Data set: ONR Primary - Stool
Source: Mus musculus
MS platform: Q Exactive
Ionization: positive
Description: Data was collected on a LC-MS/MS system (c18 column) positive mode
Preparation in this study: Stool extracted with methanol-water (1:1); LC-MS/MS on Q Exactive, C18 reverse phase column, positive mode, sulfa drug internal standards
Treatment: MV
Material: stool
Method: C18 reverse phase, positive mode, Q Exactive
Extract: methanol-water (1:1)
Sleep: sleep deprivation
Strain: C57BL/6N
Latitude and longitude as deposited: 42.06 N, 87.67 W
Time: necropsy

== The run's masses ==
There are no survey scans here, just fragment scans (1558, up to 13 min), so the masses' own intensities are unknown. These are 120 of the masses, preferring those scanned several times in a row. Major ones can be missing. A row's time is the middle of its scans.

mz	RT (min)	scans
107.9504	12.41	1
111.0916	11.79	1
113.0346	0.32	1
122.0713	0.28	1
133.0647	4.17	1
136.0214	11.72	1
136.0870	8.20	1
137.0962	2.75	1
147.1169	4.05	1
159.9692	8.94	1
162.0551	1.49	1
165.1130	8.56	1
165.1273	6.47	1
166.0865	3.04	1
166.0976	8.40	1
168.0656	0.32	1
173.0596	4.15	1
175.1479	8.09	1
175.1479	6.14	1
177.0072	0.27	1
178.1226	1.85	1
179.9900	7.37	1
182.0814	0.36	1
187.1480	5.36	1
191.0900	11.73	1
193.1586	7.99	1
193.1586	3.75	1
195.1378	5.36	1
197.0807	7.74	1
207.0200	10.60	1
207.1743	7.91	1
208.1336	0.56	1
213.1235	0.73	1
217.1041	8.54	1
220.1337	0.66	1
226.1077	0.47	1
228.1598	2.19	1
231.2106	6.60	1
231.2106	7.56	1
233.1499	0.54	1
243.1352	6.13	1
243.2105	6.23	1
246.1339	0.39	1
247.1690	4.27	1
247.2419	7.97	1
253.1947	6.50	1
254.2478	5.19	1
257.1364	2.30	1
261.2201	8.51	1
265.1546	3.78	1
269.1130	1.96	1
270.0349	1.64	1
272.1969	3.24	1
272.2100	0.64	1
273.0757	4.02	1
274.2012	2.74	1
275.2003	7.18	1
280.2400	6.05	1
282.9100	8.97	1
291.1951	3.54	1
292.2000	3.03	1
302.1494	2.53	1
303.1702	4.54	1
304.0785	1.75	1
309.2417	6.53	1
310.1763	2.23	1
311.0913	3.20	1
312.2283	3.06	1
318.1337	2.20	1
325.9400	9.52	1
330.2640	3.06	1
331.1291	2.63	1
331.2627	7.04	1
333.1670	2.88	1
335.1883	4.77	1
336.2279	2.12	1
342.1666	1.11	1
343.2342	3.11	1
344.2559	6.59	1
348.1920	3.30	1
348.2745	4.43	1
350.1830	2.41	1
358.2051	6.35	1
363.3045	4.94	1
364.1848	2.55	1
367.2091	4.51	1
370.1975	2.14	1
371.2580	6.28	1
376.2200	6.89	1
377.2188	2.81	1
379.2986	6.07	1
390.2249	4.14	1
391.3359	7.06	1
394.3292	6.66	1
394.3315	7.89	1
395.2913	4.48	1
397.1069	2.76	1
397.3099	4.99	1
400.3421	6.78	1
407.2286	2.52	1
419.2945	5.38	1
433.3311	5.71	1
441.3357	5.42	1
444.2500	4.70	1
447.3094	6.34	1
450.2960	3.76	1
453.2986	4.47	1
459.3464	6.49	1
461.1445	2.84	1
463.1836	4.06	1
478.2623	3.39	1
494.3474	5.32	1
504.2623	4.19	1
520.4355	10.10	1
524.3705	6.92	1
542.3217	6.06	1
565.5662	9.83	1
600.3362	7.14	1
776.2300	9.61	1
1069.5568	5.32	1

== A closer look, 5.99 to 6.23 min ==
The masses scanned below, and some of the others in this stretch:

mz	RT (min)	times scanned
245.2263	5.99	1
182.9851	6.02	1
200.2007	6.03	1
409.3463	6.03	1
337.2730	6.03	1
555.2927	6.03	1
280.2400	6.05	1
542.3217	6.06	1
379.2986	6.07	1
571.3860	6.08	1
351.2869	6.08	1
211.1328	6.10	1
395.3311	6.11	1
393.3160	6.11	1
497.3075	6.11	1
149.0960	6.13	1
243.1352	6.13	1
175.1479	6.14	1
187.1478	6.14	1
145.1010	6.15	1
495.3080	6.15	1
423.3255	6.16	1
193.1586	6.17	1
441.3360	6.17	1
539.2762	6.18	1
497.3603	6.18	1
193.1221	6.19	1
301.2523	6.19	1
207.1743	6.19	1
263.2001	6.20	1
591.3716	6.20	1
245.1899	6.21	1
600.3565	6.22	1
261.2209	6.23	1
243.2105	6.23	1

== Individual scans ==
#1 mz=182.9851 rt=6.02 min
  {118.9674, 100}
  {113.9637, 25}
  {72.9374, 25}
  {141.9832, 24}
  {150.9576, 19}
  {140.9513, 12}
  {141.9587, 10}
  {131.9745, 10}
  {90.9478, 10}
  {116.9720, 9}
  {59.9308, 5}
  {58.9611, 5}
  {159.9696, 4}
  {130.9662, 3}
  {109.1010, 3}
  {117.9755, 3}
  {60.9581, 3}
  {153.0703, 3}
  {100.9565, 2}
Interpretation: Likely inorganic or metal-containing ion. Estimated probability 0.80.

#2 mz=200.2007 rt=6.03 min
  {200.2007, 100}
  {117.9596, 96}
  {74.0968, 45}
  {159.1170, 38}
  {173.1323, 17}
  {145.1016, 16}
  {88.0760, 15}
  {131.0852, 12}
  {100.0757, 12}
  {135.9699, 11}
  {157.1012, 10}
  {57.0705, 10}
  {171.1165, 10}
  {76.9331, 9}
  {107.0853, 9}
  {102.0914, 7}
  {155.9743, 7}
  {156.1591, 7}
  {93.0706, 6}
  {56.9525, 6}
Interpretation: C12H26NO+; most likely C12H25NO as [M+H]+. No structure assigned. Much of the strong signal is not assigned to this ion.

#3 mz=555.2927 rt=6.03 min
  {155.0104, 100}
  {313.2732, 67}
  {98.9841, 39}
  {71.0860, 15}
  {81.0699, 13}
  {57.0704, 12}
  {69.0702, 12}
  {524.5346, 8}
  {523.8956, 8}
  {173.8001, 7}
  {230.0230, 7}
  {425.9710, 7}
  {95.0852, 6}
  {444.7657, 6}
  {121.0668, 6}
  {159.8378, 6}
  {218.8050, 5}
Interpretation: A weak lead: LPI 16:0, C25H49O12P, [M+H-H2O]+. Estimated probability 0.62.
Assigned peaks:
  313.2732: C19H37O3+
  155.0104: C3H8O5P+
  98.9841: H4O4P+
  95.0852: C7H11+
  81.0699: C6H9+
  71.0860: C5H11+
  69.0702: C5H9+
  57.0704: C4H9+

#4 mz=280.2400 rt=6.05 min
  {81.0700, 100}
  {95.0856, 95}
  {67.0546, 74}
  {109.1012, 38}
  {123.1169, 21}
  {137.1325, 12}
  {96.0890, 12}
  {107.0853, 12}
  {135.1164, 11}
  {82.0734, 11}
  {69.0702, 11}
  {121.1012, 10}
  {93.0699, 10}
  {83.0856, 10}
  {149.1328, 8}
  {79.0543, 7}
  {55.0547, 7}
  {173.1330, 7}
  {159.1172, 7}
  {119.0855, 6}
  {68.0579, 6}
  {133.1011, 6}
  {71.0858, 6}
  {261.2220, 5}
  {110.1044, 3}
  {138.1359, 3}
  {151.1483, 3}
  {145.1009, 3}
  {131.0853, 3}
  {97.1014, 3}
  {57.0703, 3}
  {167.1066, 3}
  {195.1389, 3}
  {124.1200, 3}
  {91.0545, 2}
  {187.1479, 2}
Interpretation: By mass alone: 149.1328 C11H17+, 137.1325 C10H17+, 133.1011 C10H13+, 123.1169 C9H15+, 121.1012 C9H13+, 119.0855 C9H11+, 109.1012 C8H13+, 107.0853 C8H11+, 95.0856 C7H11+, 93.0699 C7H9+, 83.0856 C6H11+, 81.0700 C6H9+, 79.0543 C6H7+, 71.0858 C5H11+, 69.0702 C5H9+, 67.0546 C5H7+, 55.0547 C4H7+. No confident formula. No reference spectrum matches.

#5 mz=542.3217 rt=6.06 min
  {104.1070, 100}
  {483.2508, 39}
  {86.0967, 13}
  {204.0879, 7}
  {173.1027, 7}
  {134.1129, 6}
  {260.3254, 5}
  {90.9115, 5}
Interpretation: Best ion formula, uncertain: C26H50NNaO7P+. Estimated probability 0.64. Likely class: Glycerophospholipids.
Assigned peaks:
  104.1070: C5H14NO+
  86.0967: C5H12N+

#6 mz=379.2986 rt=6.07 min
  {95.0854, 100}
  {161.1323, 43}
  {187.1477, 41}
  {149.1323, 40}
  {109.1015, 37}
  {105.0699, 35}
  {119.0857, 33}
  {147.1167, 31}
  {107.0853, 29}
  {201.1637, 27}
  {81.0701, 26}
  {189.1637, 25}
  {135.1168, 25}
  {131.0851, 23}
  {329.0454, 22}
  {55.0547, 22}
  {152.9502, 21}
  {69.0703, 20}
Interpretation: Candidate ion formulas, none certain: C27H39O+, score 0.89. If C27H39O+: assigned ions: 201.1637 C15H21+, 189.1637 C14H21+, 187.1477 C14H19+, 161.1323 C12H17+, 149.1323 C11H17+, 147.1167 C11H15+, 135.1168 C10H15+, 131.0851 C10H11+, 119.0857 C9H11+, 109.1015 C8H13+, 107.0853 C8H11+, 105.0699 C8H9+, 95.0854 C7H11+, 81.0701 C6H9+, 69.0703 C5H9+, 55.0547 C4H7+. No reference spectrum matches.

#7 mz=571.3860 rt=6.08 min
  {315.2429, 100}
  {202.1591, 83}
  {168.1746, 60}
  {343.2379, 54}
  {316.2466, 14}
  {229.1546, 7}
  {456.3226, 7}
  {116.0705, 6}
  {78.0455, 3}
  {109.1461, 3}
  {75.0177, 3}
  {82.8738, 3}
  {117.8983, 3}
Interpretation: By mass alone: 168.1746 C11H22N+, 116.0705 C5H10NO2+. No confident formula. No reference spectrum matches.

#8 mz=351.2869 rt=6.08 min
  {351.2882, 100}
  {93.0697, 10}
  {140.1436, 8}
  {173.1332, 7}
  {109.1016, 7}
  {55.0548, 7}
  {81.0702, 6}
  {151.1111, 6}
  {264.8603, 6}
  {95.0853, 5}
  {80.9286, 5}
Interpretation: Best ion formula, uncertain: C20H40NaO3+. This scan alone may not settle the call. Estimated probability 0.69.
Ranked candidates for C20H40O3 [M+Na]+:
  0.14 Glycol stearate, CCCCCCCCCCCCCCCCCC(=O)OCCO
  0.05 methyl 19-hydroxynonadecanoate, COC(=O)CCCCCCCCCCCCCCCCCCO
  0.81 other
Assigned peaks:
  351.2882: C20H40NaO3+ precursor
  151.1111: C10H15O+
  109.1016: C8H13+
  95.0853: C7H11+
  93.0697: C7H9+
  81.0702: C6H9+
  55.0548: C4H7+

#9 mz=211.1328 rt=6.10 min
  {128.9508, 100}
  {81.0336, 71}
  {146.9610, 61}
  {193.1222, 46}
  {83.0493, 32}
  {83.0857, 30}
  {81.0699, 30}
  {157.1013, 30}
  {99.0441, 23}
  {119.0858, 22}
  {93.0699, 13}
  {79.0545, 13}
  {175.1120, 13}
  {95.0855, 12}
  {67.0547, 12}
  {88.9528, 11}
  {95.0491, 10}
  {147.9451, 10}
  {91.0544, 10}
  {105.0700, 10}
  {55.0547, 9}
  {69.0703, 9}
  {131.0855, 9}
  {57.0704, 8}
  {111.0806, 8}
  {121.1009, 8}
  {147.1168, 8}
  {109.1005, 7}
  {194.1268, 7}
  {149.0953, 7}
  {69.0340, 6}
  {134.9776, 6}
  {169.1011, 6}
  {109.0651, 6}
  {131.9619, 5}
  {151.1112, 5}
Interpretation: C12H19O3+; most likely C12H18O3 as [M+H]+. No structure assigned. Estimated probability 0.91.
Ranked candidates for C12H18O3 [M+H]+:
  0.36 2-furan-octanoic acid, O=C(O)CCCCCCCc1ccco1
  0.64 other
Assigned peaks:
  193.1222: C12H17O2+ loss of H2O
  175.1120: C12H15O+ loss of 2 H2O
  157.1013: C12H13+ loss of 3 H2O
  151.1112: C10H15O+ loss of C2H4O2
  149.0953: C10H13O+ loss of C2H6O2
  147.1168: C11H15+ loss of CH2O2 + H2O
  131.0855: C10H11+
  121.1009: C9H13+ loss of C3H6O3
  119.0858: C9H11+ loss of C3H8O3
  111.0806: C7H11O+ loss of C5H8O2
  109.1005: C8H13+ loss of C4H6O3
  109.0651: C7H9O+ loss of C5H10O2
  105.0700: C8H9+ loss of C4H10O3
  99.0441: C5H7O2+ loss of C7H12O
  95.0855: C7H11+ loss of C5H8O3
  95.0491: C6H7O+ loss of C6H12O2
  93.0699: C7H9+ loss of C5H10O3
  91.0544: C7H7+ loss of C5H12O3
  83.0857: C6H11+ loss of C6H8O3
  83.0493: C5H7O+ loss of C7H12O2
  81.0699: C6H9+ loss of C6H10O3
  81.0336: C5H5O+ loss of C7H14O2
  79.0545: C6H7+ loss of C6H12O3
  69.0703: C5H9+ loss of C7H10O3
  69.0340: C4H5O+ loss of C8H14O2
  67.0547: C5H7+ loss of C7H12O3
  57.0704: C4H9+ loss of C8H10O3
  55.0547: C4H7+ loss of C8H12O3

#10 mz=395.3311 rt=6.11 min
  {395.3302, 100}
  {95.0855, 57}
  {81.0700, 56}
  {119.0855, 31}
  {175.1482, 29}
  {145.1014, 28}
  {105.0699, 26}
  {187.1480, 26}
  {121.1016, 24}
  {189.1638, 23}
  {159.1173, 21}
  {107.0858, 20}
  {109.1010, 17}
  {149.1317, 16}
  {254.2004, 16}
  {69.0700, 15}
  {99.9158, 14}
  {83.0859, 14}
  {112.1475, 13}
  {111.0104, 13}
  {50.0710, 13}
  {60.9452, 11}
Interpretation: The ion is C28H43O+. This scan alone may not settle the call. Estimated probability 0.97.
Assigned peaks:
  395.3302: C28H43O+ precursor
  189.1638: C14H21+
  187.1480: C14H19+
  175.1482: C13H19+
  159.1173: C12H15+
  149.1317: C11H17+
  145.1014: C11H13+
  121.1016: C9H13+
  119.0855: C9H11+
  109.1010: C8H13+
  107.0858: C8H11+
  105.0699: C8H9+
  95.0855: C7H11+
  83.0859: C6H11+
  81.0700: C6H9+
  69.0700: C5H9+

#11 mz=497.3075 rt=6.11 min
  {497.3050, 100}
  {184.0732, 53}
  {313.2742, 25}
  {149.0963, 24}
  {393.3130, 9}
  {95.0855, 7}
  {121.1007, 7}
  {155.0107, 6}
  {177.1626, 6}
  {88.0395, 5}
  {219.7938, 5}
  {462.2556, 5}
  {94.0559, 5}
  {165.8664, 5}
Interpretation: By mass alone: 149.0963 C10H13O+, 121.1007 C9H13+, 95.0855 C7H11+, 88.0395 C3H6NO2+. No confident formula. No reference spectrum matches.

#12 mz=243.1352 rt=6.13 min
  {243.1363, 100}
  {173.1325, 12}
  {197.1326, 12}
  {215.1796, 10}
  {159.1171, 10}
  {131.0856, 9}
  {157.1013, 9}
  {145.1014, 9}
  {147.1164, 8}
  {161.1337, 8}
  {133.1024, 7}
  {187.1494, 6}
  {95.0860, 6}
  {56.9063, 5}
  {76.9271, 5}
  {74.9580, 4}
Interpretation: The ion is C14H20NaO2+. Another ion of the same compound would help confirm this. Estimated probability 0.95.
Assigned peaks:
  243.1363: C14H20NaO2+ precursor
  173.1325: C13H17+ loss of CH3NaO2
  159.1171: C12H15+ loss of C2H5NaO2
  157.1013: C12H13+
  147.1164: C11H15+ loss of C3H5NaO2
  145.1014: C11H13+ loss of C3H7NaO2
  131.0856: C10H11+ loss of C4H9NaO2
  95.0860: C7H11+ loss of C7H9NaO2

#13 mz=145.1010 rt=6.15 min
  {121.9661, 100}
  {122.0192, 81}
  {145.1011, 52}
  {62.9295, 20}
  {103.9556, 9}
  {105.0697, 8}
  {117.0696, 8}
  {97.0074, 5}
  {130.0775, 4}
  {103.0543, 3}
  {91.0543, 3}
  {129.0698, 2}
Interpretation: The ion is C11H13+. Possibly formed in the source. Much of the strong signal is not assigned to this ion.

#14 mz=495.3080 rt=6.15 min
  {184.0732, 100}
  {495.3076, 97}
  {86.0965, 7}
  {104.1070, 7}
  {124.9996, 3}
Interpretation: By mass alone: 104.1070 C5H14NO+, 86.0965 C5H12N+. No confident formula. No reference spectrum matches.

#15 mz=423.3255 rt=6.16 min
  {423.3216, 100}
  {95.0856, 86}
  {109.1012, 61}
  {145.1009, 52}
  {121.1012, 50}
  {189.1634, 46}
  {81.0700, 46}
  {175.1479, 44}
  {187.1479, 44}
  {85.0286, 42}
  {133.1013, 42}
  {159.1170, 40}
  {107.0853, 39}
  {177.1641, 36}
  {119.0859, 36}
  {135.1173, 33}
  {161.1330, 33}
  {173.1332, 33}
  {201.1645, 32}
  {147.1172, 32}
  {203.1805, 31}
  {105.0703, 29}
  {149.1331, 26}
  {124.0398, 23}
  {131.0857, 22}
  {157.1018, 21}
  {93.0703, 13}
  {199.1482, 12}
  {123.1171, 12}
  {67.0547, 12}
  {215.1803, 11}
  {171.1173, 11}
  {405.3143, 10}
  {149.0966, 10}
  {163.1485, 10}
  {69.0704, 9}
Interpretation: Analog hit: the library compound | CC(=CCCC(C)C1CCC2(C)C3=CCC4C(C)(C)C(=O)CCC4(C)C3CCC12C)C(=O)O | [M+H-H2O]+ | delta -14.0157 | -CH2. That gives C29H43O2+. The formula is firmer than the structure.
Assigned peaks:
  423.3216: C29H43O2+ precursor
  215.1803: C16H23+
  201.1645: C15H21+
  189.1634: C14H21+
  187.1479: C14H19+
  175.1479: C13H19+
  173.1332: C13H17+
  171.1173: C13H15+
  163.1485: C12H19+
  161.1330: C12H17+
  159.1170: C12H15+
  157.1018: C12H13+
  149.1331: C11H17+
  147.1172: C11H15+
  145.1009: C11H13+
  135.1173: C10H15+
  133.1013: C10H13+
  131.0857: C10H11+
  123.1171: C9H15+
  121.1012: C9H13+
  119.0859: C9H11+
  109.1012: C8H13+
  107.0853: C8H11+
  105.0703: C8H9+
  95.0856: C7H11+
  93.0703: C7H9+
  81.0700: C6H9+
  67.0547: C5H7+

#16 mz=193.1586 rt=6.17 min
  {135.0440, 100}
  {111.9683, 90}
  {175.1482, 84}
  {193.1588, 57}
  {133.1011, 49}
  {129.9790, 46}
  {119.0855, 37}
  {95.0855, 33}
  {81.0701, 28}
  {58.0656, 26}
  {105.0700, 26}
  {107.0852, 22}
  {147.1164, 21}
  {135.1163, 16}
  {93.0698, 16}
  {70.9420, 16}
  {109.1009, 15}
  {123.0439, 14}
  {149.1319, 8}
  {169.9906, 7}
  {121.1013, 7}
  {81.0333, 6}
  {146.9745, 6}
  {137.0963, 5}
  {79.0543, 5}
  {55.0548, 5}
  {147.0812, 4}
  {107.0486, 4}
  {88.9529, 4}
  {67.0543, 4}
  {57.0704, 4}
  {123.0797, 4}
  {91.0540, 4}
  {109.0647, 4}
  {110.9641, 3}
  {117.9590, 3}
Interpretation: C13H21O+; most likely C13H20O as [M+H]+. No structure assigned. Estimated probability 0.73.
Ranked candidates for C13H20O [M+H]+:
  0.18 Ionone, CC(=O)C=CC1C(C)=CCCC1(C)C
  0.82 other
Assigned peaks:
  193.1588: C13H21O+ precursor
  175.1482: C13H19+ loss of H2O
  149.1319: C11H17+ loss of C2H4O
  147.1164: C11H15+ loss of C2H6O
  137.0963: C9H13O+ loss of C4H8
  135.1163: C10H15+ loss of C3H6O
  133.1011: C10H13+ loss of C3H8O
  123.0797: C8H11O+ loss of C5H10
  121.1013: C9H13+ loss of C4H8O
  119.0855: C9H11+ loss of C4H10O
  109.1009: C8H13+ loss of C5H8O
  107.0852: C8H11+ loss of C5H10O
  107.0486: C7H7O+ loss of C6H14
  105.0700: C8H9+ loss of C5H12O
  95.0855: C7H11+ loss of C6H10O
  93.0698: C7H9+ loss of C6H12O
  91.0540: C7H7+ loss of C6H14O
  81.0701: C6H9+ loss of C7H12O
  81.0333: C5H5O+ loss of C8H16
  79.0543: C6H7+ loss of C7H14O
  67.0543: C5H7+ loss of C8H14O
  57.0704: C4H9+ loss of C9H12O
  55.0548: C4H7+ loss of C9H14O

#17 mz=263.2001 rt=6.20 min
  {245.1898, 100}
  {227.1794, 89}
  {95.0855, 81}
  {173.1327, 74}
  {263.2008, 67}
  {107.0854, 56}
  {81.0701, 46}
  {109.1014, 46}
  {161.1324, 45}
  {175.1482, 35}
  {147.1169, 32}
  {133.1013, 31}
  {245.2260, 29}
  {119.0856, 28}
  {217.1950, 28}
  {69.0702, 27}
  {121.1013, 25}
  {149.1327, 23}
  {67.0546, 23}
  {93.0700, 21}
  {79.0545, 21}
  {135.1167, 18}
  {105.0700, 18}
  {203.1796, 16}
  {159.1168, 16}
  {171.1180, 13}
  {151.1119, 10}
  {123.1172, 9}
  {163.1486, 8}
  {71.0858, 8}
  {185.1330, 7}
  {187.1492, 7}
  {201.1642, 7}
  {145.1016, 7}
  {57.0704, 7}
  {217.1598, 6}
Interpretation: The ion is C17H27O2+. Estimated probability 1.00.
Assigned peaks:
  263.2008: C17H27O2+ precursor
  245.1898: C17H25O+ loss of H2O
  227.1794: C17H23+ loss of 2 H2O
  217.1950: C16H25+ loss of CH2O2
  203.1796: C15H23+ loss of C2H4O2
  201.1642: C15H21+ loss of C2H6O2
  185.1330: C14H17+
  175.1482: C13H19+ loss of C4H8O2
  173.1327: C13H17+ loss of C4H10O2
  163.1486: C12H19+ loss of C5H8O2
  161.1324: C12H17+ loss of C5H10O2
  159.1168: C12H15+ loss of C5H12O2
  151.1119: C10H15O+ loss of C7H12O
  149.1327: C11H17+ loss of C6H10O2
  147.1169: C11H15+ loss of C6H12O2
  145.1016: C11H13+ loss of C6H14O2
  135.1167: C10H15+ loss of C7H12O2
  133.1013: C10H13+ loss of C7H14O2
  123.1172: C9H15+ loss of C8H12O2
  121.1013: C9H13+ loss of C8H14O2
  119.0856: C9H11+ loss of C8H16O2
  109.1014: C8H13+ loss of C9H14O2
  107.0854: C8H11+ loss of C9H16O2
  105.0700: C8H9+ loss of C9H18O2
  95.0855: C7H11+ loss of C10H16O2
  93.0700: C7H9+ loss of C10H18O2
  81.0701: C6H9+ loss of C11H18O2
  79.0545: C6H7+ loss of C11H20O2
  71.0858: C5H11+ loss of C12H16O2
  69.0702: C5H9+ loss of C12H18O2
  67.0546: C5H7+ loss of C12H20O2
  57.0704: C4H9+

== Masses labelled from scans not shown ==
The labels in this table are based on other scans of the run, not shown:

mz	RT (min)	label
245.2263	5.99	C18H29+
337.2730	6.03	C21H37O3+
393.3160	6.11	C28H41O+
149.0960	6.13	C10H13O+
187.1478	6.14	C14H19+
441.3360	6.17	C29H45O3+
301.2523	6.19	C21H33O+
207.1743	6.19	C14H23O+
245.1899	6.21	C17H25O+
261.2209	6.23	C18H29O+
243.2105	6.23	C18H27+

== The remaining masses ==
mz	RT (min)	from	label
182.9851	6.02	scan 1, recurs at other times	probably an inorganic or metal-containing ion (perhaps background, or a peak's tail)
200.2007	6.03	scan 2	probably C12H25NO [M+H]+ (the spectrum may be mixed)
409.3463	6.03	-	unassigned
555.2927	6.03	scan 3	tentatively LPI 16:0, C25H49O12P [M+H-H2O]+
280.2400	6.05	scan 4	unassigned
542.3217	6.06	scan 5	tentatively C26H50NNaO7P+
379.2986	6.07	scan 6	unassigned
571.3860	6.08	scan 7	unassigned
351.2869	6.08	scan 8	tentatively C20H40NaO3+
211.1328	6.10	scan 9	probably C12H18O3 [M+H]+
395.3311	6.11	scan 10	probably C28H43O+
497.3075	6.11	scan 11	unassigned
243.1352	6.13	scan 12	probably C14H20NaO2+
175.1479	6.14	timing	probably [M+H-H2O]+ of the molecule that gives 193.1586 (C13H20O)
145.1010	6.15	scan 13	probably C11H13+ (the spectrum may be mixed)
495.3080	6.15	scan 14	unassigned
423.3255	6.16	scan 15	C29H43O2+
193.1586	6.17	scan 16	probably C13H20O [M+H]+
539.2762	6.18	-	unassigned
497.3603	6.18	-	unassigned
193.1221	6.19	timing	probably [M+H-H2O]+ of the molecule that gives 211.1328 (C12H18O3)
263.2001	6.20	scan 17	C17H27O2+
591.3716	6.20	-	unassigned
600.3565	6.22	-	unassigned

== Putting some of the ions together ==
- At 6.10 min, 2 masses probably come from one molecule, C12H18O3: 211.1328 [M+H]+ and 193.1221 [M+H-H2O]+.
- At 6.17 min, 2 masses probably come from one molecule, C13H20O: 193.1586 [M+H]+ and 175.1479 [M+H-H2O]+.